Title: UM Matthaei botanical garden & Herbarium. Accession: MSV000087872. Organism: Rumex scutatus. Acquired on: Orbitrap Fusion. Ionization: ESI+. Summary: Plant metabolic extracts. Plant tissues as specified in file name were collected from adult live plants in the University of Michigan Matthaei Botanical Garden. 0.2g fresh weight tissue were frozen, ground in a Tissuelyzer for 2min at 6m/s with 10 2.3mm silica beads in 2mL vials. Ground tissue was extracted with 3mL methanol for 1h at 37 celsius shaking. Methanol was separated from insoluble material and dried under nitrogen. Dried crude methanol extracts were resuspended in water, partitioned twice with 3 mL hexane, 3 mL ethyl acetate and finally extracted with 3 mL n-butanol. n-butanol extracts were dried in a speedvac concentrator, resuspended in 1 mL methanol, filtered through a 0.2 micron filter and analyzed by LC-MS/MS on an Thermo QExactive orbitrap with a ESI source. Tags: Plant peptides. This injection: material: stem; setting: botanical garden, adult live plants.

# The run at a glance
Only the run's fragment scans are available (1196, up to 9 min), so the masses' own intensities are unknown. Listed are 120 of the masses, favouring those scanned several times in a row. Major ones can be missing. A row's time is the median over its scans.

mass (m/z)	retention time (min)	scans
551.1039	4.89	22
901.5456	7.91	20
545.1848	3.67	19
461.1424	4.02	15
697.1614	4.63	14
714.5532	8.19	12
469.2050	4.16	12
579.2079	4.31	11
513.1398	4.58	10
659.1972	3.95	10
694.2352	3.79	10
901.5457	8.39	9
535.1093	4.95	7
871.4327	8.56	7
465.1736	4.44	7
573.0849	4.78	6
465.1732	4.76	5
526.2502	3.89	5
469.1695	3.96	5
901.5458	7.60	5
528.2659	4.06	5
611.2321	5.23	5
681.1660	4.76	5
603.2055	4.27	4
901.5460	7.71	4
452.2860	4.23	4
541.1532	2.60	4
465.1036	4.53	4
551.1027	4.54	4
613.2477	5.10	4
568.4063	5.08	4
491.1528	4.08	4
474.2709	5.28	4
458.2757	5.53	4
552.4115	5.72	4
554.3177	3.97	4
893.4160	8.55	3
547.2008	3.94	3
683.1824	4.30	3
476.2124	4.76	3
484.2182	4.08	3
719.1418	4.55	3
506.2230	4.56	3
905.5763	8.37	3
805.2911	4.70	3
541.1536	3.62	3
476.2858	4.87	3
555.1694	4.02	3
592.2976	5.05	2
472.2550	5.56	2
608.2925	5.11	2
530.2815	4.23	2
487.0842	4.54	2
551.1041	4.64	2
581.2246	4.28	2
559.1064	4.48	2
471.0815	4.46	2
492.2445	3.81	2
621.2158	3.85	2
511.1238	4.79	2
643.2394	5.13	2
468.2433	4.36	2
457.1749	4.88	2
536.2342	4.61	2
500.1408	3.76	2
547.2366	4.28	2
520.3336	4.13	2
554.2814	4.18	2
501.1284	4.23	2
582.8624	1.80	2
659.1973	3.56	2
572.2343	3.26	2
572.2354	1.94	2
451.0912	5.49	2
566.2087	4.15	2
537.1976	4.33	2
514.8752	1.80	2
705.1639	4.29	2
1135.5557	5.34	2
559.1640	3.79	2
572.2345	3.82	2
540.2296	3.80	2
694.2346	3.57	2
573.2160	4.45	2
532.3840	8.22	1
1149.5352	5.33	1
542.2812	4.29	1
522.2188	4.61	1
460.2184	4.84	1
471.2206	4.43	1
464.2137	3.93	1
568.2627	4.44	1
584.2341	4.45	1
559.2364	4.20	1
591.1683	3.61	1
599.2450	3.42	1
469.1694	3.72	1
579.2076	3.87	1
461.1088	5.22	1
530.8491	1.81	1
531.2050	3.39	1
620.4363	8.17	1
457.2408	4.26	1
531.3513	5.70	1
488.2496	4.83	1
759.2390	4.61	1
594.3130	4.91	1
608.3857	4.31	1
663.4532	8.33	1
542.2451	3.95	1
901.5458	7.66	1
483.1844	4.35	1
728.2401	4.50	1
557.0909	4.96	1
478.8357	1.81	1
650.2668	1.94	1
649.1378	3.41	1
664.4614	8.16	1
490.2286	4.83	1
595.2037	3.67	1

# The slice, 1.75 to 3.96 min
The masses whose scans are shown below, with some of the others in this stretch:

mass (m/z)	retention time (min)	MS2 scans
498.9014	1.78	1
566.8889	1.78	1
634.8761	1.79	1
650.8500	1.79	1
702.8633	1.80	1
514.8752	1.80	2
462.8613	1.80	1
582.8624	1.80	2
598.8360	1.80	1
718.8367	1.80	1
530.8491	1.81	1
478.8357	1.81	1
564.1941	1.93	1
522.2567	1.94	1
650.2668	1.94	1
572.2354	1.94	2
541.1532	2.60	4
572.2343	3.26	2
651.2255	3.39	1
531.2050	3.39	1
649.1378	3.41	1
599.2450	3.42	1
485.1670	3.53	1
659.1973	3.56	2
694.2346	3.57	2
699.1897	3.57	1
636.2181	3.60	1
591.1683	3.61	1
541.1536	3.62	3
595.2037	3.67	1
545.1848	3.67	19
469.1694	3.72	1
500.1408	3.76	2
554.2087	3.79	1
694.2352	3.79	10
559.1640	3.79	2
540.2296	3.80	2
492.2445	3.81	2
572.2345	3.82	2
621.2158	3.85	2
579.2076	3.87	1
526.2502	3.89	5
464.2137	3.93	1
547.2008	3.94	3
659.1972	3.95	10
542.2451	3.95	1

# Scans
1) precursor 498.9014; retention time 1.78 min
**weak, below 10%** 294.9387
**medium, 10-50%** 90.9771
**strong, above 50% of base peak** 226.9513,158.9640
Reads as salt cluster ion. (p = 0.96)

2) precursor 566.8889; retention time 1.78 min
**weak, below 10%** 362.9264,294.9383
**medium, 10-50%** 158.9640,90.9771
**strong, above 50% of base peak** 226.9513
Reads as salt cluster ion. (p = 0.80)

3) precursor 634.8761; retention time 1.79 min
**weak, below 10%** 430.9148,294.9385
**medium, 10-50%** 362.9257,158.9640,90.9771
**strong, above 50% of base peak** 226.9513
Reads as salt cluster ion. (p = 0.80)

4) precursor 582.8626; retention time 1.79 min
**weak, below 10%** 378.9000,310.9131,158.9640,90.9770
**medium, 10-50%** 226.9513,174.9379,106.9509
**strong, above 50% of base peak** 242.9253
Reads as inorganic or metal-containing ion. (p = 0.80)

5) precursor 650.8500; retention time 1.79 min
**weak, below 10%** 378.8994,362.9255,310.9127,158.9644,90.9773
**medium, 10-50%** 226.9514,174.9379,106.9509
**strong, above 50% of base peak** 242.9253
Reads as inorganic or metal-containing ion. (p = 0.80)

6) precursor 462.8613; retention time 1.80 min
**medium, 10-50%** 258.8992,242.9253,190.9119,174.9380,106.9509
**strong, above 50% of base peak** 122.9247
Reads as inorganic or metal-containing ion. (p = 0.80)

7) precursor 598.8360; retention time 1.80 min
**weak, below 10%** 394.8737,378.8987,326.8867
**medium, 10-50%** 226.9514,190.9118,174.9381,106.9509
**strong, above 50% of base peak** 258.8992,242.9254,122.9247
Reads as inorganic or metal-containing ion. (p = 0.80)

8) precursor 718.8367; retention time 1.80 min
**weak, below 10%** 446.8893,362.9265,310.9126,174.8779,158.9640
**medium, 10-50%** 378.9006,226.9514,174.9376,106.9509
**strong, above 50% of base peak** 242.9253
Probably not a sample metabolite as such: salt cluster ion, C10H10O20Na10K+. (p = 0.83)

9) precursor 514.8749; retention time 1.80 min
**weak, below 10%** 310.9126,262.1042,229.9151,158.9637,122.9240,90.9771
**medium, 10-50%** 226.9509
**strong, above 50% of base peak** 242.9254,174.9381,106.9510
Reads as inorganic or metal-containing ion. (p = 0.80)

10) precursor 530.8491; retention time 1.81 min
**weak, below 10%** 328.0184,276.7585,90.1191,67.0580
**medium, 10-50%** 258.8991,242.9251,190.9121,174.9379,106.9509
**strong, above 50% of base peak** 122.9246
Reads as inorganic or metal-containing ion. (p = 0.80)

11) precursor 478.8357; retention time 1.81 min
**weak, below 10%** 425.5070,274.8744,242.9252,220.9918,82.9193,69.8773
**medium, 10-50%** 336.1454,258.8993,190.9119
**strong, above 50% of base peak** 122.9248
Reads as inorganic or metal-containing ion. (p = 0.80)

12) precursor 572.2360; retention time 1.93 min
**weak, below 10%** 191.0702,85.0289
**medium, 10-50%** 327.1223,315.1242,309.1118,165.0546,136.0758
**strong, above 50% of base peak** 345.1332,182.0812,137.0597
Ion formula C26H38NO13+; adduct and structure open. (p = 1.00).
Assigned peaks:
- 85.0289 C4H5O2+
- 137.0597 C8H9O2+
- 165.0546 C9H9O3+
- 182.0812 C9H12NO3+
- 191.0702 C11H11O3+
- 309.1118 C19H17O4+
- 315.1242 C18H19O5+
- 345.1332 C19H21O6+

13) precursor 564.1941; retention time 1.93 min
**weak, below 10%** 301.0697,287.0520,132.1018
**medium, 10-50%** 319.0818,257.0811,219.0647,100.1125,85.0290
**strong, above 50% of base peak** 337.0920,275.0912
Ion formula probably C23H34NO15+. (p = 0.83).
Assigned peaks:
- 85.0290 C4H5O2+
- 219.0647 C12H11O4+
- 257.0811 C15H13O4+
- 275.0912 C15H15O5+
- 301.0697 C16H13O6+
- 337.0920 C16H17O8+

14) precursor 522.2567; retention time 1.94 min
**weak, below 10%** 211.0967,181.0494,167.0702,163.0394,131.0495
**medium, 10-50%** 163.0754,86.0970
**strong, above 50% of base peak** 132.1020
Low-mass fragments fit 132.1020 C6H14NO2+, 86.0970 C5H12N+. Often a marker: 86.0970 (leucine or isoleucine immonium); isomers are possible. Formula candidates: C23H40NO12+ 0.26.

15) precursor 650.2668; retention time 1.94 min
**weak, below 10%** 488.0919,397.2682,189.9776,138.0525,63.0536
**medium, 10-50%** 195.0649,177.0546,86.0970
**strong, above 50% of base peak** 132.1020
Ion C28H44NO16+, likely [M+H]+ of C28H43NO16; structure open. A better scan would help confirm this. (p = 0.84).
Assigned peaks:
- 86.0970 C5H12N+
- 132.1020 C6H14NO2+
- 177.0546 C10H9O3+
- 195.0649 C10H11O4+

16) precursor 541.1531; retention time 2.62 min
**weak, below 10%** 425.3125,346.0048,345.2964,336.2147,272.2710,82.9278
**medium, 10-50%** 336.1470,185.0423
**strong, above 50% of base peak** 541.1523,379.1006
Tentatively Arillatose B, COc1cc(C=CC(=O)OCC2OC(OC3(CO)OC(CO)C(O)C3O)C(O)C(O)C2O)ccc1O or a related isomer (C22H30O14, [M+Na]+). (p = 0.60).
Possible structures for C22H30O14 [M+Na]+ (probability):
- Arillatose B, COc1cc(C=CC(=O)OCC2OC(OC3(CO)OC(CO)C(O)C3O)C(O)C(O)C2O)ccc1O: 0.49
- not listed: 0.51
Assigned peaks:
- 185.0423 C6H10NaO5+
- 379.1006 C16H20NaO9+
- 541.1523 C22H30NaO14+ precursor

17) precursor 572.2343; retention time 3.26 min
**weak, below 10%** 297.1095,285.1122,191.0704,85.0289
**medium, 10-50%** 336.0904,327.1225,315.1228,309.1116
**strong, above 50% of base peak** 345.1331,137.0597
Ion C26H38NO13+, likely [M+NH4]+ of C26H34O13; structure open. (p = 0.97).
Possible structures for C26H34O13 [M+NH4]+ (probability):
- COc1cc(C2OCC(O)(Cc3ccc(OC4OC(CO)C(O)C(O)C4O)c(OC)c3)C2(O)CO)ccc1O: 0.06
- COc1cc(CC2(O)COC(c3ccc(OC4OC(CO)C(O)C(O)C4O)c(OC)c3)C2(O)CO)ccc1O: 0.04
- not listed: 0.90
Assigned peaks:
- 85.0289 C4H5O2+
- 137.0597 C8H9O2+
- 191.0704 C11H11O3+
- 285.1122 C17H17O4+
- 309.1116 C19H17O4+
- 315.1228 C18H19O5+
- 345.1331 C19H21O6+

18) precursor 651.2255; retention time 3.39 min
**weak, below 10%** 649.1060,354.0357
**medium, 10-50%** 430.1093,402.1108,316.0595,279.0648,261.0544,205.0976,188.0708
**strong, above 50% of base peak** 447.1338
Ion formula probably C31H39O15+. A better scan would help confirm this. (p = 0.81).
Assigned peaks:
- 261.0544 C17H9O3+
- 279.0648 C17H11O4+
- 316.0595 C16H12O7+•
- 430.1093 C18H22O12+•
- 447.1338 C15H27O15+

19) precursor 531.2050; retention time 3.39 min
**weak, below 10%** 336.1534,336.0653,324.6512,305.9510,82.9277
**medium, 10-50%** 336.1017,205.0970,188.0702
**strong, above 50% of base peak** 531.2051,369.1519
Ion C22H36NaO13+, likely [M+Na]+ of C22H36O13; structure open. A better scan would help confirm this. (p = 0.90).
Assigned peaks:
- 369.1519 C16H26NaO8+
- 531.2051 C22H36NaO13+ precursor

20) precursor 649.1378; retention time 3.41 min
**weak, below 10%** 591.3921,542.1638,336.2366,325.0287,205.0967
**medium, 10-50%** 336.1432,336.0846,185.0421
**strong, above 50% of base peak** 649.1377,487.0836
Ion C27H30NaO17+, likely [M+Na]+ of C27H30O17; structure open. (p = 0.94). Class: Flavonoids.
Possible structures for C27H30O17 [M+Na]+ (probability):
- q-Gal-glu, O=c1c(OC2OC(CO)C(O)C(O)C2O)c(-c2ccc(O)c(O)c2)oc2cc(OC3OC(CO)C(O)C(O)C3O)cc(O)c12: 0.10
- Quercetin 7,4'-diglucoside, O=c1c(O)c(-c2ccc(OC3OC(CO)C(O)C(O)C3O)c(O)c2)oc2cc(OC3OC(CO)C(O)C(O)C3O)cc(O)c12: 0.04
- Linocinamarin, O=c1c(OC2OC(CO)C(O)C(O)C2O)c(-c2ccc(O)cc2)oc2c(OC3OC(CO)C(O)C(O)C3O)c(O)cc(O)c12: 0.04
- Quercetin-3,4'-O-di-beta-glucoside, O=c1c(OC2OC(CO)C(O)C(O)C2O)c(-c2ccc(OC3OC(CO)C(O)C(O)C3O)c(O)c2)oc2cc(O)cc(O)c12: 0.03
- not listed: 0.79
Assigned peaks:
- 185.0421 C6H10NaO5+
- 336.0846 C16H16O8+•
- 487.0836 C21H20NaO12+
- 649.1377 C27H30NaO17+ precursor

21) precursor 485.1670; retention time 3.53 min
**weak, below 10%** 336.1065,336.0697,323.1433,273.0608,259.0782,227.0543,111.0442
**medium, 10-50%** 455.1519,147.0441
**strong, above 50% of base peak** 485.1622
Low-mass fragments fit 111.0442 C6H7O2+.

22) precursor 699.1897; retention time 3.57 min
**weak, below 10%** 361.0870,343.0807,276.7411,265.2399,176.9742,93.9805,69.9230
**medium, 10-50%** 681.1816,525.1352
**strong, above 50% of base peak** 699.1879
Ion formula probably C32H36NaO16+.

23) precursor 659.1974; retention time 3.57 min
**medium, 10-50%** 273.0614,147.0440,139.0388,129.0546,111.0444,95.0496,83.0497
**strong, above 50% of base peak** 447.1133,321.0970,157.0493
Low-mass fragments fit 111.0444 C6H7O2+, 95.0496 C6H7O+, 83.0497 C5H7O+. Formula candidates: C24H39N2O17S+ 0.25.

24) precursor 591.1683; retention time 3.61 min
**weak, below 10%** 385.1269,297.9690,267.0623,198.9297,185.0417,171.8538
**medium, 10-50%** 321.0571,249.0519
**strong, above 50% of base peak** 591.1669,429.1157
Tentatively O=C(OCc1ccccc1)c1c(OC2OC(CO)C(O)C(O)C2O)cccc1OC1OC(CO)C(O)C(O)C1O or a related isomer (C26H32O14, [M+Na]+). (p = 0.51).
Possible structures for C26H32O14 [M+Na]+ (probability):
- O=C(OCc1ccccc1)c1c(OC2OC(CO)C(O)C(O)C2O)cccc1OC1OC(CO)C(O)C(O)C1O: 0.23
- O=C(OCc1ccccc1)c1cccc(OC2OC(CO)C(O)C(O)C2O)c1OC1OC(CO)C(O)C(O)C1O: 0.11
- not listed: 0.66
Assigned peaks:
- 185.0417 C6H10NaO5+
- 249.0519 C14H10NaO3+
- 267.0623 C14H12NaO4+
- 321.0571 C13H14NaO8+
- 429.1157 C20H22NaO9+
- 591.1669 C26H32NaO14+ precursor

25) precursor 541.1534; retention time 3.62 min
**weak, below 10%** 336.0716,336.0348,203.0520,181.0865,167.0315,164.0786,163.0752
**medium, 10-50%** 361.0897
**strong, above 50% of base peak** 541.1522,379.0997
[M+Na]+ of C22H30O14; probably Sibiricose A5, COc1cc(C=CC(=O)OC2C(O)C(CO)OC2(CO)OC2OC(CO)C(O)C(O)C2O)ccc1O or a near isomer. (p = 0.86). Class: Cinnamic acids and derivatives.
Possible structures for C22H30O14 [M+Na]+ (probability):
- Sibiricose A5, COc1cc(C=CC(=O)OC2C(O)C(CO)OC2(CO)OC2OC(CO)C(O)C(O)C2O)ccc1O: 0.07
- COc1cc(C=CC(=O)OCC2OC(CO)(OC3OC(CO)C(O)C(O)C3O)C(O)C2O)ccc1O: 0.04
- not listed: 0.89
Assigned peaks:
- 167.0315 C6H8NaO4+
- 203.0520 C6H12NaO6+
- 361.0897 C16H18NaO8+
- 379.0997 C16H20NaO9+
- 541.1522 C22H30NaO14+ precursor

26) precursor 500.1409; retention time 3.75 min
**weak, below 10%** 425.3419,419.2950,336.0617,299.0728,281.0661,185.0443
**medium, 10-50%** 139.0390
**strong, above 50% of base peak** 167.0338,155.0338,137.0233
Ion C21H26NO13+, likely [M+NH4]+ of C21H22O13; structure open. (p = 0.98).
Possible structures for C21H22O13 [M+NH4]+ (probability):
- O=C(O)Cc1c(O)cc(OC2OC(CO)C(O)C(O)C2O)cc1OC(=O)c1ccc(O)c(O)c1: 0.15
- O=C(O)Cc1c(O)cc(O)cc1OC1OC(COC(=O)c2ccc(O)c(O)c2)C(O)C(O)C1O (in silico): 0.04
- not listed: 0.81
Assigned peaks:
- 137.0233 C7H5O3+
- 139.0390 C7H7O3+
- 155.0338 C7H7O4+
- 167.0338 C8H7O4+
- 185.0443 C8H9O5+

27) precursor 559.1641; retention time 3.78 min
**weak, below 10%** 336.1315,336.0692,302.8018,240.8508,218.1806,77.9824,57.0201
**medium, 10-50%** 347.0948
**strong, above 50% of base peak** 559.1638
Ion formula probably C22H32NaO15+. A better scan would help confirm this. (p = 0.77).
Possible structures for C22H32O15 [M+Na]+ (probability):
- C=CC1C(OC2OC(COC3OC(CO)C(O)C(O)C3O)C(O)C(O)C2O)OC=C2C(=O)OCCC21O: 0.11
- Leptosperin, COC(=O)c1cc(OC)c(OC2OC(COC3OC(CO)C(O)C(O)C3O)C(O)C(O)C2O)c(OC)c1: 0.03
- not listed: 0.86
Assigned peaks:
- 336.0692 C12H16O11+•
- 347.0948 C12H20NaO10+
- 559.1638 C22H32NaO15+ precursor

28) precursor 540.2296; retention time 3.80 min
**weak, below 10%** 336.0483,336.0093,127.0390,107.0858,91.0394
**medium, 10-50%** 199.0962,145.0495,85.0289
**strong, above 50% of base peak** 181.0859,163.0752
Level 4: C22H38NO14+.
Assigned peaks:
- 85.0289 C4H5O2+
- 127.0390 C6H7O3+
- 145.0495 C6H9O4+
- 163.0752 C10H11O2+
- 181.0859 C10H13O3+
- 199.0962 C10H15O4+

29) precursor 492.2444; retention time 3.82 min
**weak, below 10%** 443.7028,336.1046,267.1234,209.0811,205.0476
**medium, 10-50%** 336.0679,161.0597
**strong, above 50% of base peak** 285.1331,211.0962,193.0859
Ion formula probably C22H38NO11+. A better scan would help confirm this. (p = 0.64).
Assigned peaks:
- 161.0597 C10H9O2+
- 193.0859 C11H13O3+
- 209.0811 C11H13O4+
- 211.0962 C11H15O4+
- 267.1234 C14H19O5+
- 285.1331 C14H21O6+
- 336.0679 C12H16O11+•

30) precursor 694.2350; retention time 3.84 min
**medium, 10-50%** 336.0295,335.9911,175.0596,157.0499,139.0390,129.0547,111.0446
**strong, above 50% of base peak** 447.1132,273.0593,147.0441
Ion C32H40NO16+, likely [M+NH4]+ of C32H36O16; structure open. (p = 0.89).
Assigned peaks:
- 111.0446 C6H7O2+
- 129.0547 C6H9O3+
- 139.0390 C7H7O3+
- 147.0441 C9H7O2+
- 157.0499 C7H9O4+
- 175.0596 C7H11O5+
- 447.1132 C18H23O13+

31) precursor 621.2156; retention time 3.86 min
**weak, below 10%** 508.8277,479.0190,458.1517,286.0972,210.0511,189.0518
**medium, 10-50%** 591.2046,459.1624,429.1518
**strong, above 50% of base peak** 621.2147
Ion C28H38NaO14+, likely [M+Na]+ of C28H38O14; structure open. (p = 0.97). Class: Lignan glycosides.
Possible structures for C28H38O14 [M+Na]+ (probability):
- COc1cc(C2OCC(O)(Cc3cc(OC)c(OC4OC(CO)C(O)C(O)C4O)c(OC)c3)C2CO)cc(OC)c1O (in silico): 0.08
- COc1cc(C2OC(c3cc(OC)c(OC4OC(CO)C(O)C(O)C4O)c(OC)c3)C(CO)C2CO)cc(OC)c1O: 0.08
- not listed: 0.84
Assigned peaks:
- 189.0518 C9H10NaO3+
- 429.1518 C21H26NaO8+
- 459.1624 C22H28NaO9+
- 591.2046 C27H36NaO13+ loss of CH2O
- 621.2147 C28H38NaO14+ precursor

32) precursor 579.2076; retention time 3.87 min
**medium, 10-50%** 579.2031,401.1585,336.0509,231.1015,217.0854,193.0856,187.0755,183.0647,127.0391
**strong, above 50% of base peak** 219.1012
Ion formula C28H35O13+; adduct and structure open. (p = 0.98).
Assigned peaks:
- 127.0391 C6H7O3+
- 183.0647 C9H11O4+
- 187.0755 C12H11O2+
- 193.0856 C11H13O3+
- 217.0854 C13H13O3+
- 219.1012 C13H15O3+
- 231.1015 C14H15O3+
- 401.1585 C22H25O7+
- 579.2031 C28H35O13+ precursor

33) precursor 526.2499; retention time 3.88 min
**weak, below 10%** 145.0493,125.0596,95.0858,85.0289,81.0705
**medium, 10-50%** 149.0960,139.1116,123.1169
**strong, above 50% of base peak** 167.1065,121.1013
Tentatively CC(=CCOC1OC(CO)C(O)C(O)C1O)CCC=C(C)C(=O)OC1OC(CO)C(O)C(O)C1O or a related isomer (C22H36O13, [M+NH4]+). (p = 0.51).
Possible structures for C22H36O13 [M+NH4]+ (probability):
- CC(=CCOC1OC(CO)C(O)C(O)C1O)CCC=C(C)C(=O)OC1OC(CO)C(O)C(O)C1O: 0.20
- 6-O-Oleuropeoylsucrose, CC(C)(O)C1CC=C(C(=O)OCC2OC(OC3(CO)OC(CO)C(O)C3O)C(O)C(O)C2O)CC1: 0.03
- not listed: 0.77
Assigned peaks:
- 81.0705 C6H9+
- 85.0289 C4H5O2+
- 121.1013 C9H13+
- 123.1169 C9H15+
- 139.1116 C9H15O+
- 145.0493 C6H9O4+
- 149.0960 C10H13O+
- 167.1065 C10H15O2+

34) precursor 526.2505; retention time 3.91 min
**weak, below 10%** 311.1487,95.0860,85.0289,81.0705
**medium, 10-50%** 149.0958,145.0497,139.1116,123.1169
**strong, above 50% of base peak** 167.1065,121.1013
Tentatively CC(=CCOC1OC(CO)C(O)C(O)C1O)CCC=C(C)C(=O)OC1OC(CO)C(O)C(O)C1O or a related isomer (C22H36O13, [M+NH4]+). (p = 0.51).
Possible structures for C22H36O13 [M+NH4]+ (probability):
- CC(=CCOC1OC(CO)C(O)C(O)C1O)CCC=C(C)C(=O)OC1OC(CO)C(O)C(O)C1O: 0.20
- 6-O-Oleuropeoylsucrose, CC(C)(O)C1CC=C(C(=O)OCC2OC(OC3(CO)OC(CO)C(O)C3O)C(O)C(O)C2O)CC1: 0.03
- not listed: 0.77
Assigned peaks:
- 81.0705 C6H9+
- 85.0289 C4H5O2+
- 95.0860 C7H11+
- 121.1013 C9H13+
- 123.1169 C9H15+
- 139.1116 C9H15O+
- 145.0497 C6H9O4+
- 149.0958 C10H13O+
- 167.1065 C10H15O2+

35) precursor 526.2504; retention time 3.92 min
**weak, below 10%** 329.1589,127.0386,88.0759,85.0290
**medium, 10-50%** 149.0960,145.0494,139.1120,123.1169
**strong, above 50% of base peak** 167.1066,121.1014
Tentatively CC(=CCOC1OC(CO)C(O)C(O)C1O)CCC=C(C)C(=O)OC1OC(CO)C(O)C(O)C1O or a related isomer (C22H36O13, [M+NH4]+). (p = 0.51).
Possible structures for C22H36O13 [M+NH4]+ (probability):
- CC(=CCOC1OC(CO)C(O)C(O)C1O)CCC=C(C)C(=O)OC1OC(CO)C(O)C(O)C1O: 0.20
- 6-O-Oleuropeoylsucrose, CC(C)(O)C1CC=C(C(=O)OCC2OC(OC3(CO)OC(CO)C(O)C3O)C(O)C(O)C2O)CC1: 0.03
- not listed: 0.77
Assigned peaks:
- 85.0290 C4H5O2+
- 121.1014 C9H13+
- 123.1169 C9H15+
- 127.0386 C6H7O3+
- 139.1120 C9H15O+
- 145.0494 C6H9O4+
- 149.0960 C10H13O+
- 167.1066 C10H15O2+
- 329.1589 C16H25O7+

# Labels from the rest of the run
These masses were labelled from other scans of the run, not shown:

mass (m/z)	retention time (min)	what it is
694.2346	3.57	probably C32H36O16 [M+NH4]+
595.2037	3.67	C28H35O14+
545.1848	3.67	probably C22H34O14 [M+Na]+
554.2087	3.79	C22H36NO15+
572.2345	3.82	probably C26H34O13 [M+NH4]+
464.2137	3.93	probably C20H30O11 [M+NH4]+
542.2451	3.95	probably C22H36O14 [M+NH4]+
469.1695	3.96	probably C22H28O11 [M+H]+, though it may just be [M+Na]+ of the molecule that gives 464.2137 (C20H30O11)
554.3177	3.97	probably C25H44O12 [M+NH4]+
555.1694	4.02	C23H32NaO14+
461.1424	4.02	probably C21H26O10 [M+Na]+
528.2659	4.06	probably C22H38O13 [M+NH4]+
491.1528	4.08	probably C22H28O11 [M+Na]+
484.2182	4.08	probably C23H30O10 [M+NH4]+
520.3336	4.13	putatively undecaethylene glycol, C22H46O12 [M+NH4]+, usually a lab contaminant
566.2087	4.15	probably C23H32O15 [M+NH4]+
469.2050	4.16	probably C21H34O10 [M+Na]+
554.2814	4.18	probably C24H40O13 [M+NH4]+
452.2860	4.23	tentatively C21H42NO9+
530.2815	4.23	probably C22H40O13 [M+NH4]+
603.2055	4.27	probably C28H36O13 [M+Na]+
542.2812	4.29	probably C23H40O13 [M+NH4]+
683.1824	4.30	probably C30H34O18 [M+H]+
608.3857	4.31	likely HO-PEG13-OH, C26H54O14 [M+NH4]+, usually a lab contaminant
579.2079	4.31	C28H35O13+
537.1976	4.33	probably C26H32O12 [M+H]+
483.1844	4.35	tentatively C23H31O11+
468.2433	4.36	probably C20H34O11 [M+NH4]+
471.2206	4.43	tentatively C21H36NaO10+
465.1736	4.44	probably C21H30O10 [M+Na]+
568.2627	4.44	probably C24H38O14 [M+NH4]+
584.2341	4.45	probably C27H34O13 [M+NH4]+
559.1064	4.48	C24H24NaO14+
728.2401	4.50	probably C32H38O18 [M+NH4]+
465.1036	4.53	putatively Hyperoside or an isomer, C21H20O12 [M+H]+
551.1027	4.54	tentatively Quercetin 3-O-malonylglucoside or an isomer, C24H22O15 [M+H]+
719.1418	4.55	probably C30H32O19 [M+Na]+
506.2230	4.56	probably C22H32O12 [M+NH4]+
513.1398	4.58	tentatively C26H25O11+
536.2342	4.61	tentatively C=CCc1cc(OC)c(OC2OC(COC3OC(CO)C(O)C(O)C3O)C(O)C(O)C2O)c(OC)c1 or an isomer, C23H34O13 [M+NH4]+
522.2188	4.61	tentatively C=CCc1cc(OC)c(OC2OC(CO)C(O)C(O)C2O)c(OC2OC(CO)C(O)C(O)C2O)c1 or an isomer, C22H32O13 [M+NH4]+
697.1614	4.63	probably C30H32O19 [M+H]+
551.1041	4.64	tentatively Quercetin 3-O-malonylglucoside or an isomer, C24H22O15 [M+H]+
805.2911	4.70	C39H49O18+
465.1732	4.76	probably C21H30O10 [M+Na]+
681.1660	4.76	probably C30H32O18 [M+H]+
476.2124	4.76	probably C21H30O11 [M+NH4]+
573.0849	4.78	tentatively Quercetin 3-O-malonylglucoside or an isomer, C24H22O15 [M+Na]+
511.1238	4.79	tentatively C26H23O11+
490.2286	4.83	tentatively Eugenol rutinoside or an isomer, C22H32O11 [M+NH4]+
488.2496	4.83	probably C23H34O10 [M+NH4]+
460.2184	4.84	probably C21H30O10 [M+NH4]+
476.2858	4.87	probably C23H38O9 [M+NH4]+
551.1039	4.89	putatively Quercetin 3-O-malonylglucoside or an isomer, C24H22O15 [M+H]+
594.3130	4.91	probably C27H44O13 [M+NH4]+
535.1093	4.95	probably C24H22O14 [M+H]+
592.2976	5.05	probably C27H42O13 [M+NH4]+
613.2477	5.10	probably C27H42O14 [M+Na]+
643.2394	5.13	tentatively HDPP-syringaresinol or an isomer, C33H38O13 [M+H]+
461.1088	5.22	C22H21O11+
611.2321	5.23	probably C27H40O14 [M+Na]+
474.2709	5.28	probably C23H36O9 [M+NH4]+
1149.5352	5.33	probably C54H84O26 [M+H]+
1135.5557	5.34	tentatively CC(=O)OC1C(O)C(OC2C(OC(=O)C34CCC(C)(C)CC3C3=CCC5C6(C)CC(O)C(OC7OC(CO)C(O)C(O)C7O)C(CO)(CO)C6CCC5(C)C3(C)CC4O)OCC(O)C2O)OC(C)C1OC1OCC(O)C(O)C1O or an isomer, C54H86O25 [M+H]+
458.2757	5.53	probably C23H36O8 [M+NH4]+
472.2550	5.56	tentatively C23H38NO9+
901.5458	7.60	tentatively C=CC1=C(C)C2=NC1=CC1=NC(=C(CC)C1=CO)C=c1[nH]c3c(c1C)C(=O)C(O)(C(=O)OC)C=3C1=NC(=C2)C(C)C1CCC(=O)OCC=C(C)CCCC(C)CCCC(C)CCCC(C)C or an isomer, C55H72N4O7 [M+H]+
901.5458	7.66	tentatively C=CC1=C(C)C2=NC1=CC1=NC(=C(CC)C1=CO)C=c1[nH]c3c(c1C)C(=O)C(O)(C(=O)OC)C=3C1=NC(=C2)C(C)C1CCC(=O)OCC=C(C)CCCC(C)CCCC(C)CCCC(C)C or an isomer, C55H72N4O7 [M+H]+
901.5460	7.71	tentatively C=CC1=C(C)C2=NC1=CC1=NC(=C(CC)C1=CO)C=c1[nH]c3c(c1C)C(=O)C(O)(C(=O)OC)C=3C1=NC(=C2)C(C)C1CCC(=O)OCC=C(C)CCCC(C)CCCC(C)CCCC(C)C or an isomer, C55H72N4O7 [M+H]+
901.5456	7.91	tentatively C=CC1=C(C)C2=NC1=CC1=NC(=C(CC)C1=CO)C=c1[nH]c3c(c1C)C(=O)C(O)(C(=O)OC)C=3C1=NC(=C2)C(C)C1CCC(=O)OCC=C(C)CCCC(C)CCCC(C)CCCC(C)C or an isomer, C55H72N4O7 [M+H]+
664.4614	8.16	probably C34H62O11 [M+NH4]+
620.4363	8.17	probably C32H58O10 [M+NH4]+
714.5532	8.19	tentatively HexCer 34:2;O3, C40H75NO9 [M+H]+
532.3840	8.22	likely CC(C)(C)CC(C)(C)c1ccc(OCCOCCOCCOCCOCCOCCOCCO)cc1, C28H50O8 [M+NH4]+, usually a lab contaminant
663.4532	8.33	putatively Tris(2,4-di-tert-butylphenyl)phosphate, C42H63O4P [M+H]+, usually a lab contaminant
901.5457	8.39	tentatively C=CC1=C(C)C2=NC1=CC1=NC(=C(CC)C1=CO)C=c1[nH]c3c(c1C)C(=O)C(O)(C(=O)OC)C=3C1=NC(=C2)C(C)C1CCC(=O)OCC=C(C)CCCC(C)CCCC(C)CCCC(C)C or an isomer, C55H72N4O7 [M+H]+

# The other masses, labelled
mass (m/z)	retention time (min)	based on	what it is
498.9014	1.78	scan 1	probably a salt cluster ion
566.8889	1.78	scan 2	probably a salt cluster ion
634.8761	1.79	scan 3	probably a salt cluster ion
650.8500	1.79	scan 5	probably an inorganic or metal-containing ion
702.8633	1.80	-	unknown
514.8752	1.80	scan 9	probably an inorganic or metal-containing ion
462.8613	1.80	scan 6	probably an inorganic or metal-containing ion
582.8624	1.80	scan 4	probably an inorganic or metal-containing ion
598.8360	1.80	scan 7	probably an inorganic or metal-containing ion
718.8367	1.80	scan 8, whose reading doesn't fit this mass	unknown
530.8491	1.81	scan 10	probably an inorganic or metal-containing ion
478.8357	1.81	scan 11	probably an inorganic or metal-containing ion
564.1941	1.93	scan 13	tentatively C23H34NO15+
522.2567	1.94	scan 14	unknown
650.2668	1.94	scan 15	probably C28H43NO16 [M+H]+
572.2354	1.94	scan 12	C26H38NO13+
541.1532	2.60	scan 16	tentatively Arillatose B or an isomer, C22H30O14 [M+Na]+
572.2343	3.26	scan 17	probably C26H34O13 [M+NH4]+
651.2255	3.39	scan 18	tentatively C31H39O15+
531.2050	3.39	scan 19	probably C22H36O13 [M+Na]+
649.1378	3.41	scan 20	probably C27H30O17 [M+Na]+
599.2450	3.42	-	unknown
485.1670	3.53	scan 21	unknown
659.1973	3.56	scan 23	unknown
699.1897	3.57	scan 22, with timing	probably [M+Na]+ of the molecule that gives 694.2346 (C32H36O16)
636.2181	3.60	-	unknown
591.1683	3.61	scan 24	tentatively O=C(OCc1ccccc1)c1c(OC2OC(CO)C(O)C(O)C2O)cccc1OC1OC(CO)C(O)C(O)C1O or an isomer, C26H32O14 [M+Na]+
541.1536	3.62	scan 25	likely Sibiricose A5 or an isomer, C22H30O14 [M+Na]+
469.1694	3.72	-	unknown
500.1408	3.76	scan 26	probably C21H22O13 [M+NH4]+
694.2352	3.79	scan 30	probably C32H36O16 [M+NH4]+
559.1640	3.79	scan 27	tentatively C22H32NaO15+
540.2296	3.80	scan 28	C22H38NO14+
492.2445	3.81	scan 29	tentatively C22H38NO11+
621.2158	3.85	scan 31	probably C28H38O14 [M+Na]+
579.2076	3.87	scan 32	C28H35O13+
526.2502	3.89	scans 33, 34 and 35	tentatively CC(=CCOC1OC(CO)C(O)C(O)C1O)CCC=C(C)C(=O)OC1OC(CO)C(O)C(O)C1O or an isomer, C22H36O13 [M+NH4]+
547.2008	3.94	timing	probably [M+Na]+ of the molecule that gives 542.2451 (C22H36O14)
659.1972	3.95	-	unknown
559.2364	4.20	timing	probably [M+Na]+ of the molecule that gives 554.2814 (C24H40O13)
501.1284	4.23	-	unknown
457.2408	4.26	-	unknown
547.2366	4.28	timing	probably [M+Na]+ of the molecule that gives 542.2812 (C23H40O13)
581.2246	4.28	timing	probably [M+H]+ of the molecule that gives 603.2055 (C28H36O13)
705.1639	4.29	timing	probably [M+Na]+ of the molecule that gives 683.1824 (C30H34O18)
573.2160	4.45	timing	probably [M+Na]+ of the molecule that gives 568.2627 (C24H38O14)
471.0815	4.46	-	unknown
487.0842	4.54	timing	probably [M+Na]+ of the molecule that gives 465.1036 (putatively Hyperoside or an isomer)
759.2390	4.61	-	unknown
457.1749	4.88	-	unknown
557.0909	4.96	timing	probably [M+Na]+ of the molecule that gives 535.1093 (C24H22O14)
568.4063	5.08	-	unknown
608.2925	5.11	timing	probably [M+NH4]+ of the molecule that gives 613.2477 (C27H42O14)
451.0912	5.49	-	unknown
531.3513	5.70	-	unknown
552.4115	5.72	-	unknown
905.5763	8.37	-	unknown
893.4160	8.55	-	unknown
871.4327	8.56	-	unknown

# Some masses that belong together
- At 3.57 min, 2 masses probably come from one molecule, C32H36O16: 694.2346 [M+NH4]+ and 699.1897 [M+Na]+.
- At 3.95 min, 2 masses probably come from one molecule, C22H36O14: 542.2451 [M+NH4]+ and 547.2008 [M+Na]+.
- At 4.18 min, 2 masses probably come from one molecule, C24H40O13: 554.2814 [M+NH4]+ and 559.2364 [M+Na]+.
- At 4.27 min, 2 masses probably come from one molecule, C28H36O13: 603.2055 [M+Na]+ and 581.2246 [M+H]+.
- At 4.29 min, 2 masses probably come from one molecule, C23H40O13: 542.2812 [M+NH4]+ and 547.2366 [M+Na]+.
- At 4.30 min, 2 masses probably come from one molecule, C30H34O18: 683.1824 [M+H]+ and 705.1639 [M+Na]+.
- At 4.44 min, 2 masses probably come from one molecule, C24H38O14: 568.2627 [M+NH4]+ and 573.2160 [M+Na]+.
- At 4.53 min, 2 masses probably come from one molecule, putatively Hyperoside or an isomer (C21H20O12): 465.1036 [M+H]+ and 487.0842 [M+Na]+.
- At 4.95 min, 2 masses probably come from one molecule, C24H22O14: 535.1093 [M+H]+ and 557.0909 [M+Na]+.
- At 5.10 min, 2 masses probably come from one molecule, C27H42O14: 613.2477 [M+Na]+ and 608.2925 [M+NH4]+.